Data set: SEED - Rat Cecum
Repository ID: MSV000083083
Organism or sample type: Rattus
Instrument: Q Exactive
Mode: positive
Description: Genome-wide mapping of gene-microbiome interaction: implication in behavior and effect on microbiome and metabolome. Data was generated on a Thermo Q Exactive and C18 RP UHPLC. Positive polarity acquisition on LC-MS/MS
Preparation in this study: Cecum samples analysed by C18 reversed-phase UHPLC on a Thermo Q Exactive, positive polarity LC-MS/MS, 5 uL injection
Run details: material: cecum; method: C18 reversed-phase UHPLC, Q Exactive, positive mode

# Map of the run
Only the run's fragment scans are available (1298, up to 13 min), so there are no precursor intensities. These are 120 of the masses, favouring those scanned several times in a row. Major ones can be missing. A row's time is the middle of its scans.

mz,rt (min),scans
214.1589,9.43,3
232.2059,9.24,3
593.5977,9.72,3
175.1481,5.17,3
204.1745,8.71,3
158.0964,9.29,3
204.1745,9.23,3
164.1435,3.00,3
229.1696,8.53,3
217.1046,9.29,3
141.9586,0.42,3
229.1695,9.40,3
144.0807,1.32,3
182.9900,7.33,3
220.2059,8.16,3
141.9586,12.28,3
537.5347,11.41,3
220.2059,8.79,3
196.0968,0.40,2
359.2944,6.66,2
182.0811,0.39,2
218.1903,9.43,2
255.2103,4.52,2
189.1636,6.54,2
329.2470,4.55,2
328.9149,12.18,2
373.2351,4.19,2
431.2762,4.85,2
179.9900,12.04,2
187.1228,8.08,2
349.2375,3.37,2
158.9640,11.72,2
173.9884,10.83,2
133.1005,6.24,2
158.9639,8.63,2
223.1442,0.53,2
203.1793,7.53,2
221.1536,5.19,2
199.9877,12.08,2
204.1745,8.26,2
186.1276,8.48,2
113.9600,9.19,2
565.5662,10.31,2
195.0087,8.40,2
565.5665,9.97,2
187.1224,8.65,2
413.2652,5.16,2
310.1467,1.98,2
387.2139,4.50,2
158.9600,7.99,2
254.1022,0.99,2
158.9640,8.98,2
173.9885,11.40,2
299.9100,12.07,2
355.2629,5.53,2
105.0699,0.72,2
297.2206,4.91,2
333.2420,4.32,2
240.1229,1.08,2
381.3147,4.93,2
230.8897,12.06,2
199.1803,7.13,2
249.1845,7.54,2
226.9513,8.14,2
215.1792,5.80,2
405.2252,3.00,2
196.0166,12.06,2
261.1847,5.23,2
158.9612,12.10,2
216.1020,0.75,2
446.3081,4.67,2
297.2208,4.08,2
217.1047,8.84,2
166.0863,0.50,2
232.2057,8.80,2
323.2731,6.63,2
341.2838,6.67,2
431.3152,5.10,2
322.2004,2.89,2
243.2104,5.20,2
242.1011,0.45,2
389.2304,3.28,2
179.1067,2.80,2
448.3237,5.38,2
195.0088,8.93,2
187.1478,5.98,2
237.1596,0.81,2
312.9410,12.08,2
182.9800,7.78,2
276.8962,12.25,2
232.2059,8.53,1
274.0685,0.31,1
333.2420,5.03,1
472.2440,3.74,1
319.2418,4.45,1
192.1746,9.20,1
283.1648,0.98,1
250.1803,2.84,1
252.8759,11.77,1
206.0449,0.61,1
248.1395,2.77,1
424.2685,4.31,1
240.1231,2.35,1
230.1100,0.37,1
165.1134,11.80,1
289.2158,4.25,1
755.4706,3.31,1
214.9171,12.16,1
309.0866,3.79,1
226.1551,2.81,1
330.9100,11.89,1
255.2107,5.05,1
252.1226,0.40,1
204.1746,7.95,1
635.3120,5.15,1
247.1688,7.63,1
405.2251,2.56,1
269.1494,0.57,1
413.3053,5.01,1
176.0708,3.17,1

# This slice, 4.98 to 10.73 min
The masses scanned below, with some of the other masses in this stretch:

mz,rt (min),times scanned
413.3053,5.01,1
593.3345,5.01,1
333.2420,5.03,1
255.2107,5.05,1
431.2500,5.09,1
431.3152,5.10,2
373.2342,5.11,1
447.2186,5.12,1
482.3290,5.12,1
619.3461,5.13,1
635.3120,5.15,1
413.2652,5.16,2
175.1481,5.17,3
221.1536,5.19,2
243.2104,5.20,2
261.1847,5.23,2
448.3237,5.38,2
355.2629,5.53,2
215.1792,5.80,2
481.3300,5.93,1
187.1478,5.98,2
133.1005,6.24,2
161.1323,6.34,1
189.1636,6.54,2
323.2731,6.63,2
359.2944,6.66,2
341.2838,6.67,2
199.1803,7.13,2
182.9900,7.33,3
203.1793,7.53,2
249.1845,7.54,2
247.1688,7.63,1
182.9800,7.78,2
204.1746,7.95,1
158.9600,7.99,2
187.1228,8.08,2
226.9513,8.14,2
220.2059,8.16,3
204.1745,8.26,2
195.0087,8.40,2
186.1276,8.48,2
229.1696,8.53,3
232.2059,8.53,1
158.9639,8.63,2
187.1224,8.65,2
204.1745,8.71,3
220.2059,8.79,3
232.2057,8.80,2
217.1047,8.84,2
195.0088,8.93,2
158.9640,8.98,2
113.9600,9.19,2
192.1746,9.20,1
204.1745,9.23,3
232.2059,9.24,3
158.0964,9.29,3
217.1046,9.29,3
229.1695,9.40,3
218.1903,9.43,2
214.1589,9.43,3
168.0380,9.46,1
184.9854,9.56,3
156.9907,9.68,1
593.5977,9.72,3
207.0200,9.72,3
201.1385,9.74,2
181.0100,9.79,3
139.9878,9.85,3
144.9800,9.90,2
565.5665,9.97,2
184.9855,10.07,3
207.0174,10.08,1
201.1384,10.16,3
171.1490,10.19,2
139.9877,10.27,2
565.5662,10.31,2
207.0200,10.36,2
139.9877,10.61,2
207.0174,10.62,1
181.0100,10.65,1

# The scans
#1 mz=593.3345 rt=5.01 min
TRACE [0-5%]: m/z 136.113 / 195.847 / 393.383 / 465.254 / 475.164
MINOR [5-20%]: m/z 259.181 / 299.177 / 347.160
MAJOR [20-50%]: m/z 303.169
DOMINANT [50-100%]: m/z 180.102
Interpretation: Tentatively Urobilinogen, CCC1=C(C)C(Cc2[nH]c(Cc3[nH]c(CC4NC(=O)C(C)=C4CC)c(C)c3CCC(=O)O)c(CCC(=O)O)c2C)NC1=O (C33H44N4O6, [M+H]+). Estimated probability 0.58. Likely class: Tetrapyrroles and derivatives.
Peaks:
  180.102 C10H14NO2+
  259.181 C16H23N2O+
  299.177 C18H23N2O2+
  303.169 C17H23N2O3+
  347.160 C18H23N2O5+
  465.254 C31H33N2O2+
Candidates for C33H44N4O6 [M+H]+, with the chance of each:
  Urobilinogen, CCC1=C(C)C(Cc2[nH]c(Cc3[nH]c(CC4NC(=O)C(C)=C4CC)c(C)c3CCC(=O)O)c(CCC(=O)O)c2C)NC1=O: 0.58
  CCC1=C(C)C(Cc2[nH]c(Cc3[nH]c(CC4NC(=O)C(CC)=C4C)c(C)c3CCC(=O)O)c(CCC(=O)O)c2C)NC1=O: 0.08
  something else: 0.34

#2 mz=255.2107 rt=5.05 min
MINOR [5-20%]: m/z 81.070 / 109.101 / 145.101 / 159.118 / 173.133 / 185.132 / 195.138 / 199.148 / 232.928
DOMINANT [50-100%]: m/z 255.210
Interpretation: The ion is C19H27+. This scan alone may not settle the call. Estimated probability 0.97.
Peaks:
  81.070 C6H9+
  109.101 C8H13+
  145.101 C11H13+
  159.118 C12H15+
  173.133 C13H17+
  185.132 C14H17+
  199.148 C15H19+
  255.210 C19H27+ (precursor)

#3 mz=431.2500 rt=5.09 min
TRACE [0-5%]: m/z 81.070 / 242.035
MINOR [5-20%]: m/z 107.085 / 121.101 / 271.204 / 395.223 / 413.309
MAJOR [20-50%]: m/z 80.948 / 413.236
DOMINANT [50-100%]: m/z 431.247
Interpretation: By mass alone: 121.101 C9H13+, 107.085 C8H11+, 81.070 C6H9+.

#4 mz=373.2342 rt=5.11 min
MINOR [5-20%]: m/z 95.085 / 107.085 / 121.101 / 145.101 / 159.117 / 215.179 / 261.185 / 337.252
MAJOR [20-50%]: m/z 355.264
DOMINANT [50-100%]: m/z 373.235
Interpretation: Best ion formula, uncertain: C21H34NaO4+. Estimated probability 0.50.
Peaks:
  95.085 C7H11+
  107.085 C8H11+
  121.101 C9H13+
  145.101 C11H13+
  159.117 C12H15+
  215.179 C16H23+
  261.185 C17H25O2+
  373.235 C21H34NaO4+ (precursor)
Candidates for C21H34O4 [M+Na]+, with the chance of each:
  Tetrahydrocorticosterone, CC12CC(O)C3C(CCC4CC(O)CCC43C)C1CCC2C(=O)CO: 0.38
  something else: 0.62

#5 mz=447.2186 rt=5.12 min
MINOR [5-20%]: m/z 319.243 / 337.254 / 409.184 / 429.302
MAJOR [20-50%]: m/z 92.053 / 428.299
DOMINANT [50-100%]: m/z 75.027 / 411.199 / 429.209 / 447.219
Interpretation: Mass differences fit H2O to 429.209, 2 H2O to 411.199. Tentative formulas, best first: C25H35O5S+, score 0.12.

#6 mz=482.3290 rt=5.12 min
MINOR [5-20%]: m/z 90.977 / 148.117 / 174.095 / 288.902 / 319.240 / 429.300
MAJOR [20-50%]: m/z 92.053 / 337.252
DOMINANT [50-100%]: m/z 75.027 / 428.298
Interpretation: Tentatively CSCCNC(=O)CCC(C)C1CCC2C3C(O)CC4CC(O)CCC4(C)C3CC(O)C12C (C27H47NO4S, [M+H]+). Estimated probability 0.51. Likely class: Steroids and steroid derivatives.
Peaks:
  75.027 C3H7S+
  92.053 C3H10NS+
  174.095 C8H16NOS+
  337.252 C24H33O+
  428.298 C27H42NOS+
Candidates for C27H47NO4S [M+H]+, with the chance of each:
  CSCCNC(=O)CCC(C)C1CCC2C3C(O)CC4CC(O)CCC4(C)C3CC(O)C12C: 0.51
  CSCCNC(=O)CCC(C)C1CCC2C3C(O)C(O)C4CC(O)CCC4(C)C3CCC12C: 0.23
  something else: 0.26

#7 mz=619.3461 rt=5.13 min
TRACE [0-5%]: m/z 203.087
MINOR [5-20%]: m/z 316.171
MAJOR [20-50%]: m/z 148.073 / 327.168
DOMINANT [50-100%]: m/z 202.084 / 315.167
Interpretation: Likely Stercobilinogen, CCC1C(=O)NC(Cc2[nH]c(Cc3[nH]c(CC4NC(=O)C(C)C4CC)c(C)c3CCC(=O)O)c(CCC(=O)O)c2C)C1C (C33H48N4O6, [M+Na]+). Estimated probability 0.77.
Peaks:
  148.073 C7H11NNaO+
  202.084 C10H13NNaO2+
  327.168 C17H24N2NaO3+
Candidates for C33H48N4O6 [M+Na]+, with the chance of each:
  Stercobilinogen, CCC1C(=O)NC(Cc2[nH]c(Cc3[nH]c(CC4NC(=O)C(C)C4CC)c(C)c3CCC(=O)O)c(CCC(=O)O)c2C)C1C: 0.77
  something else: 0.23

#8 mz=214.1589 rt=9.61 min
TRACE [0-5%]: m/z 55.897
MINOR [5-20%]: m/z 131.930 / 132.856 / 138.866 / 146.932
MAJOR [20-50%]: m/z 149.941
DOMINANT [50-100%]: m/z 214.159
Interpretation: Likely inorganic or metal-containing ion. This scan alone may not settle the call. Estimated probability 0.78.

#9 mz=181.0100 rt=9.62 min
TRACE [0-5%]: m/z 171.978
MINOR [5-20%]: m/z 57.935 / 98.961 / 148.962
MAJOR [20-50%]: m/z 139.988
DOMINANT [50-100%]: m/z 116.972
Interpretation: Likely inorganic or metal-containing ion. Estimated probability 0.80.

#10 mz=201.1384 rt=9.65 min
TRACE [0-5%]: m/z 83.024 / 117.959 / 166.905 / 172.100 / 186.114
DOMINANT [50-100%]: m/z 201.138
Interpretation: C13H17N2+; most likely C13H16N2 as [M+H]+. No structure assigned. Estimated probability 0.89.
Peaks:
  172.100 C11H12N2+•
  186.114 C12H14N2+•
  201.138 C13H17N2+ (precursor)
Candidates for C13H16N2 [M+H]+, with the chance of each:
  6-ethyl-1-propan-2-yl-2,7-naphthyridine, CCc1cc2ccnc(C(C)C)c2cn1: 0.12
  1-ethyl-6-propan-2-yl-2,7-naphthyridine, CCc1nccc2cc(C(C)C)ncc12: 0.08
  2,3-diethylquinolin-8-amine, CCc1cc2cccc(N)c2nc1CC: 0.03
  something else: 0.77

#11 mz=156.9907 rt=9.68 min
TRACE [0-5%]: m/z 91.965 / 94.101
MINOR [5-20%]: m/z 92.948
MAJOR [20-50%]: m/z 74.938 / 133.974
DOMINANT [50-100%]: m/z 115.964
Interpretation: Likely inorganic or metal-containing ion. Estimated probability 0.80.

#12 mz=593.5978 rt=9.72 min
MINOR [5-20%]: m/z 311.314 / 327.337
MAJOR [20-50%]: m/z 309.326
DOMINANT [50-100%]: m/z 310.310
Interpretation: Likely CCCCCCCCCCCCCCCCCC(=O)NCCNC(=O)CCCCCCCCCCCCCCCCC or a close isomer (C38H76N2O2, [M+H]+). Estimated probability 0.75. Likely class: Fatty Acyls.
Peaks:
  309.326 C20H41N2+
  310.310 C20H40NO+
  327.337 C20H43N2O+

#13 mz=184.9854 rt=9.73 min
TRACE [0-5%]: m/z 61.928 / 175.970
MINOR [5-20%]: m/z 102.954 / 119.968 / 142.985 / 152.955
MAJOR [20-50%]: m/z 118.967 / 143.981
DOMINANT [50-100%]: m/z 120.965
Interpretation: Likely inorganic or metal-containing ion. Estimated probability 0.80.

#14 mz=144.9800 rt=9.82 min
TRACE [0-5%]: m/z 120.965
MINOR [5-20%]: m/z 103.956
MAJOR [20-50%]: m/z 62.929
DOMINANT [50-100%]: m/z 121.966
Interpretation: Likely inorganic or metal-containing ion. This scan alone may not settle the call. Estimated probability 0.78.

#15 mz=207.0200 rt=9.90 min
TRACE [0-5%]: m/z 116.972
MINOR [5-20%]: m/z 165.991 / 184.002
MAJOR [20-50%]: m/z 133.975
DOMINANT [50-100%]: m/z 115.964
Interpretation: Likely inorganic or metal-containing ion. This scan alone may not settle the call. Estimated probability 0.78.

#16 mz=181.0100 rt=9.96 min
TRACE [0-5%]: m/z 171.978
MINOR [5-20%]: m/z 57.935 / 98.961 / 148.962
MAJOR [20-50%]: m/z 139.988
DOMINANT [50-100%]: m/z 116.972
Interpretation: Likely inorganic or metal-containing ion. Estimated probability 0.80.

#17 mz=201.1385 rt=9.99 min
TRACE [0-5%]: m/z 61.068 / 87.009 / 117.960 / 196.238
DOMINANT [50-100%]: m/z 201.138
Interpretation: The ion is C13H17N2+. This scan alone may not settle the call.

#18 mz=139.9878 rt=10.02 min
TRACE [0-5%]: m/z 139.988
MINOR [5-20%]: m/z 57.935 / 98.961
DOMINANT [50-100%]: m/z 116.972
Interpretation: Likely inorganic or metal-containing ion. Estimated probability 0.80.

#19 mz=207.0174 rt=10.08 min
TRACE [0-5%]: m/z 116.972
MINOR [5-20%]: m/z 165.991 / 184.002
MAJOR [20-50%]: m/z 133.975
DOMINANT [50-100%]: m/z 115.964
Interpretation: Likely inorganic or metal-containing ion. Estimated probability 0.80.

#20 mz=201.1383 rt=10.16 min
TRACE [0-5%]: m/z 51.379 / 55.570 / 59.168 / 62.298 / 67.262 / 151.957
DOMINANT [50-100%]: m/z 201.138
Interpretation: Best ion formula, uncertain: C13H17N2+. This scan alone may not settle the call.

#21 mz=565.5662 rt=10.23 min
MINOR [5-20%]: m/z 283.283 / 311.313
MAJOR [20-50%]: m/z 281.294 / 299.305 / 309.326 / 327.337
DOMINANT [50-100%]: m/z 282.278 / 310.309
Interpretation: Likely N-[2-(hexadecanoylamino)ethyl]octadecanamide, CCCCCCCCCCCCCCCCCC(=O)NCCNC(=O)CCCCCCCCCCCCCCC or a close isomer (C36H72N2O2, [M+H]+). Estimated probability 0.73. Likely class: Fatty Acyls.
Peaks:
  281.294 C18H37N2+
  282.278 C18H36NO+
  299.305 C18H39N2O+
  309.326 C20H41N2+
  310.309 C20H40NO+
  327.337 C20H43N2O+

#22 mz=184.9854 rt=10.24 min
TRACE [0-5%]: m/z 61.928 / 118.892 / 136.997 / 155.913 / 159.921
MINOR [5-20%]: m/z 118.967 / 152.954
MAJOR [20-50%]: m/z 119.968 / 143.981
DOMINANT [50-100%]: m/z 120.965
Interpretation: Likely inorganic or metal-containing ion. Estimated probability 0.80.

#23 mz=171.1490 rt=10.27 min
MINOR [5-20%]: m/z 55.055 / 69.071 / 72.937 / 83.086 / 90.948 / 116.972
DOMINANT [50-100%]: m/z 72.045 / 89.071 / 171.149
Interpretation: Tentatively 3-Cyclohexyl-1,1-dimethylurea, CN(C)C(=O)NC1CCCCC1 (C9H18N2O, [M+H]+). Estimated probability 0.58.
Peaks:
  55.055 C4H7+
  69.071 C5H9+
  72.045 C3H6NO+
  83.086 C6H11+
  89.071 C3H9N2O+
  171.149 C9H19N2O+ (precursor)
Candidates for C9H18N2O [M+H]+, with the chance of each:
  3-Cyclohexyl-1,1-dimethylurea, CN(C)C(=O)NC1CCCCC1: 0.58
  something else: 0.42

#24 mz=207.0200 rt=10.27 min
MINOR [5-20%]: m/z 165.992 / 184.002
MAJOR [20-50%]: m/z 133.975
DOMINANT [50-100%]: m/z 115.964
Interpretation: Likely inorganic or metal-containing ion. This scan alone may not settle the call. Estimated probability 0.78.

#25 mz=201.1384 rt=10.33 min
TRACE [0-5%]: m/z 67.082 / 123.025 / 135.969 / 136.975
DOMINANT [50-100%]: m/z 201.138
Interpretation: Best ion formula, uncertain: C13H17N2+. This scan alone may not settle the call.

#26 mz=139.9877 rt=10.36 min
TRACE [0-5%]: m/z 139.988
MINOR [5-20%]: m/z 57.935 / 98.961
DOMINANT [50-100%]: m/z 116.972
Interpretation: Likely inorganic or metal-containing ion. Estimated probability 0.80.

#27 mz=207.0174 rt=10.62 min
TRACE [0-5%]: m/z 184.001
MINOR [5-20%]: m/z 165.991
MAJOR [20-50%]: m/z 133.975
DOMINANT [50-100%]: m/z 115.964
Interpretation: Likely inorganic or metal-containing ion. Estimated probability 0.80.

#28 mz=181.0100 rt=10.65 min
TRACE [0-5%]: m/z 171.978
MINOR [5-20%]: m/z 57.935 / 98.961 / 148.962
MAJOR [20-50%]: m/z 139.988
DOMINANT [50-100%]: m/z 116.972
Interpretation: Likely inorganic or metal-containing ion. Estimated probability 0.80.

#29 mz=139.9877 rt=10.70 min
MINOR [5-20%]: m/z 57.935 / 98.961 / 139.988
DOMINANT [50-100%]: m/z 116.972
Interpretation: Likely inorganic or metal-containing ion. Estimated probability 0.80.

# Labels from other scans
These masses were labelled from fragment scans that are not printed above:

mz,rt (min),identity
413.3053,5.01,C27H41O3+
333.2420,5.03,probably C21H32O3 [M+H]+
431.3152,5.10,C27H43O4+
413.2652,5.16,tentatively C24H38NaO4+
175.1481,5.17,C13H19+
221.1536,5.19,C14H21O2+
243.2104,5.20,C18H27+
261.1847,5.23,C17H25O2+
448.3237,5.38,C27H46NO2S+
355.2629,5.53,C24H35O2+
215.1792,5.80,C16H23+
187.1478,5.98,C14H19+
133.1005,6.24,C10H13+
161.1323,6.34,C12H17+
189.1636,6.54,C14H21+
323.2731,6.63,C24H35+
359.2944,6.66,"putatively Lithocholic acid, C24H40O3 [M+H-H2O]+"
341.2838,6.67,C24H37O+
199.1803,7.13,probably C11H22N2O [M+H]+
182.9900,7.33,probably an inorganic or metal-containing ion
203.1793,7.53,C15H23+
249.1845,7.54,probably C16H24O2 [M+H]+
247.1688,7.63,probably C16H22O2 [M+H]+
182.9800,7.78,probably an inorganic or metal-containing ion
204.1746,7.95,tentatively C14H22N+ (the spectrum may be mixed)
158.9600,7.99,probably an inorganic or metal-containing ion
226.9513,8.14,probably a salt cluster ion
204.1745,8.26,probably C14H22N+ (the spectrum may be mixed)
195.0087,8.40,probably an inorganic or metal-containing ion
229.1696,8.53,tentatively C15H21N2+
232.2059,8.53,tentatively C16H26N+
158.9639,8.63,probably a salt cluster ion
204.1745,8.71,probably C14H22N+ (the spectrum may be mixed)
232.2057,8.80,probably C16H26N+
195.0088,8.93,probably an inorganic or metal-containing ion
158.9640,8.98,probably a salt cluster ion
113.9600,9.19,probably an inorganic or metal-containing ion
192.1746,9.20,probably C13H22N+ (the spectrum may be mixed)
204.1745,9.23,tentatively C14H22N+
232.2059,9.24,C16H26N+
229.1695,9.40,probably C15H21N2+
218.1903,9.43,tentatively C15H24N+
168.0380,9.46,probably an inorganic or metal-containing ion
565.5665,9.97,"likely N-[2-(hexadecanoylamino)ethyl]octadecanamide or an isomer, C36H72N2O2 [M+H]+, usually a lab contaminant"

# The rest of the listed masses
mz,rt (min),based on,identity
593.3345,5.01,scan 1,"tentatively Urobilinogen, C33H44N4O6 [M+H]+"
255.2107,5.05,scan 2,probably C19H27+
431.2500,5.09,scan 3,unassigned
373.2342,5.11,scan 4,tentatively C21H34NaO4+
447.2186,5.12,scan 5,unassigned
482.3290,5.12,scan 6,"tentatively CSCCNC(=O)CCC(C)C1CCC2C3C(O)CC4CC(O)CCC4(C)C3CC(O)C12C, C27H47NO4S [M+H]+"
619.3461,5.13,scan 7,"likely Stercobilinogen, C33H48N4O6 [M+Na]+"
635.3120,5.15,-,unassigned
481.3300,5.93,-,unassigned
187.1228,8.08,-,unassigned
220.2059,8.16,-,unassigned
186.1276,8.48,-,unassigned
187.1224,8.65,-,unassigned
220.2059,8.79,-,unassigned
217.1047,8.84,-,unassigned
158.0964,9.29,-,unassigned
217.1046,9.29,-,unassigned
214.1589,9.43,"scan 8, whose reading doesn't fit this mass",unassigned
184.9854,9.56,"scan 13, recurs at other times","probably an inorganic or metal-containing ion (perhaps background, or a peak's tail)"
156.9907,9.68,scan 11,probably an inorganic or metal-containing ion
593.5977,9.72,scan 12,"likely CCCCCCCCCCCCCCCCCC(=O)NCCNC(=O)CCCCCCCCCCCCCCCCC or an isomer, C38H76N2O2 [M+H]+, usually a lab contaminant"
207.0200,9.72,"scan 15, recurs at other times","probably an inorganic or metal-containing ion (perhaps background, or a peak's tail)"
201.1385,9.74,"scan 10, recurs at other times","probably C13H16N2 [M+H]+ (perhaps background, or a peak's tail)"
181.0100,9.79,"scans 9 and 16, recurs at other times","probably an inorganic or metal-containing ion (perhaps background, or a peak's tail)"
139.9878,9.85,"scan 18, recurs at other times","probably an inorganic or metal-containing ion (perhaps background, or a peak's tail)"
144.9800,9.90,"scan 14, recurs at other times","probably an inorganic or metal-containing ion (perhaps background, or a peak's tail)"
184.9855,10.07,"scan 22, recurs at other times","probably an inorganic or metal-containing ion (perhaps background, or a peak's tail)"
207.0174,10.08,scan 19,probably an inorganic or metal-containing ion
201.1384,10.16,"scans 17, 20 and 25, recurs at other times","probably C13H17N2+ (perhaps background, or a peak's tail)"
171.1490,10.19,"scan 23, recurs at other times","tentatively 3-Cyclohexyl-1,1-dimethylurea, C9H18N2O [M+H]+ (perhaps background, or a peak's tail)"
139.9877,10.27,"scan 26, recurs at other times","probably an inorganic or metal-containing ion (perhaps background, or a peak's tail)"
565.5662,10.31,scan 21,"likely N-[2-(hexadecanoylamino)ethyl]octadecanamide or an isomer, C36H72N2O2 [M+H]+, usually a lab contaminant"
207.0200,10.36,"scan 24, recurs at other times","probably an inorganic or metal-containing ion (perhaps background, or a peak's tail)"
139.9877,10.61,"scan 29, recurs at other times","probably an inorganic or metal-containing ion (perhaps background, or a peak's tail)"
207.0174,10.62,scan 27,probably an inorganic or metal-containing ion
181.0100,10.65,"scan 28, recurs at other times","probably an inorganic or metal-containing ion (perhaps background, or a peak's tail)"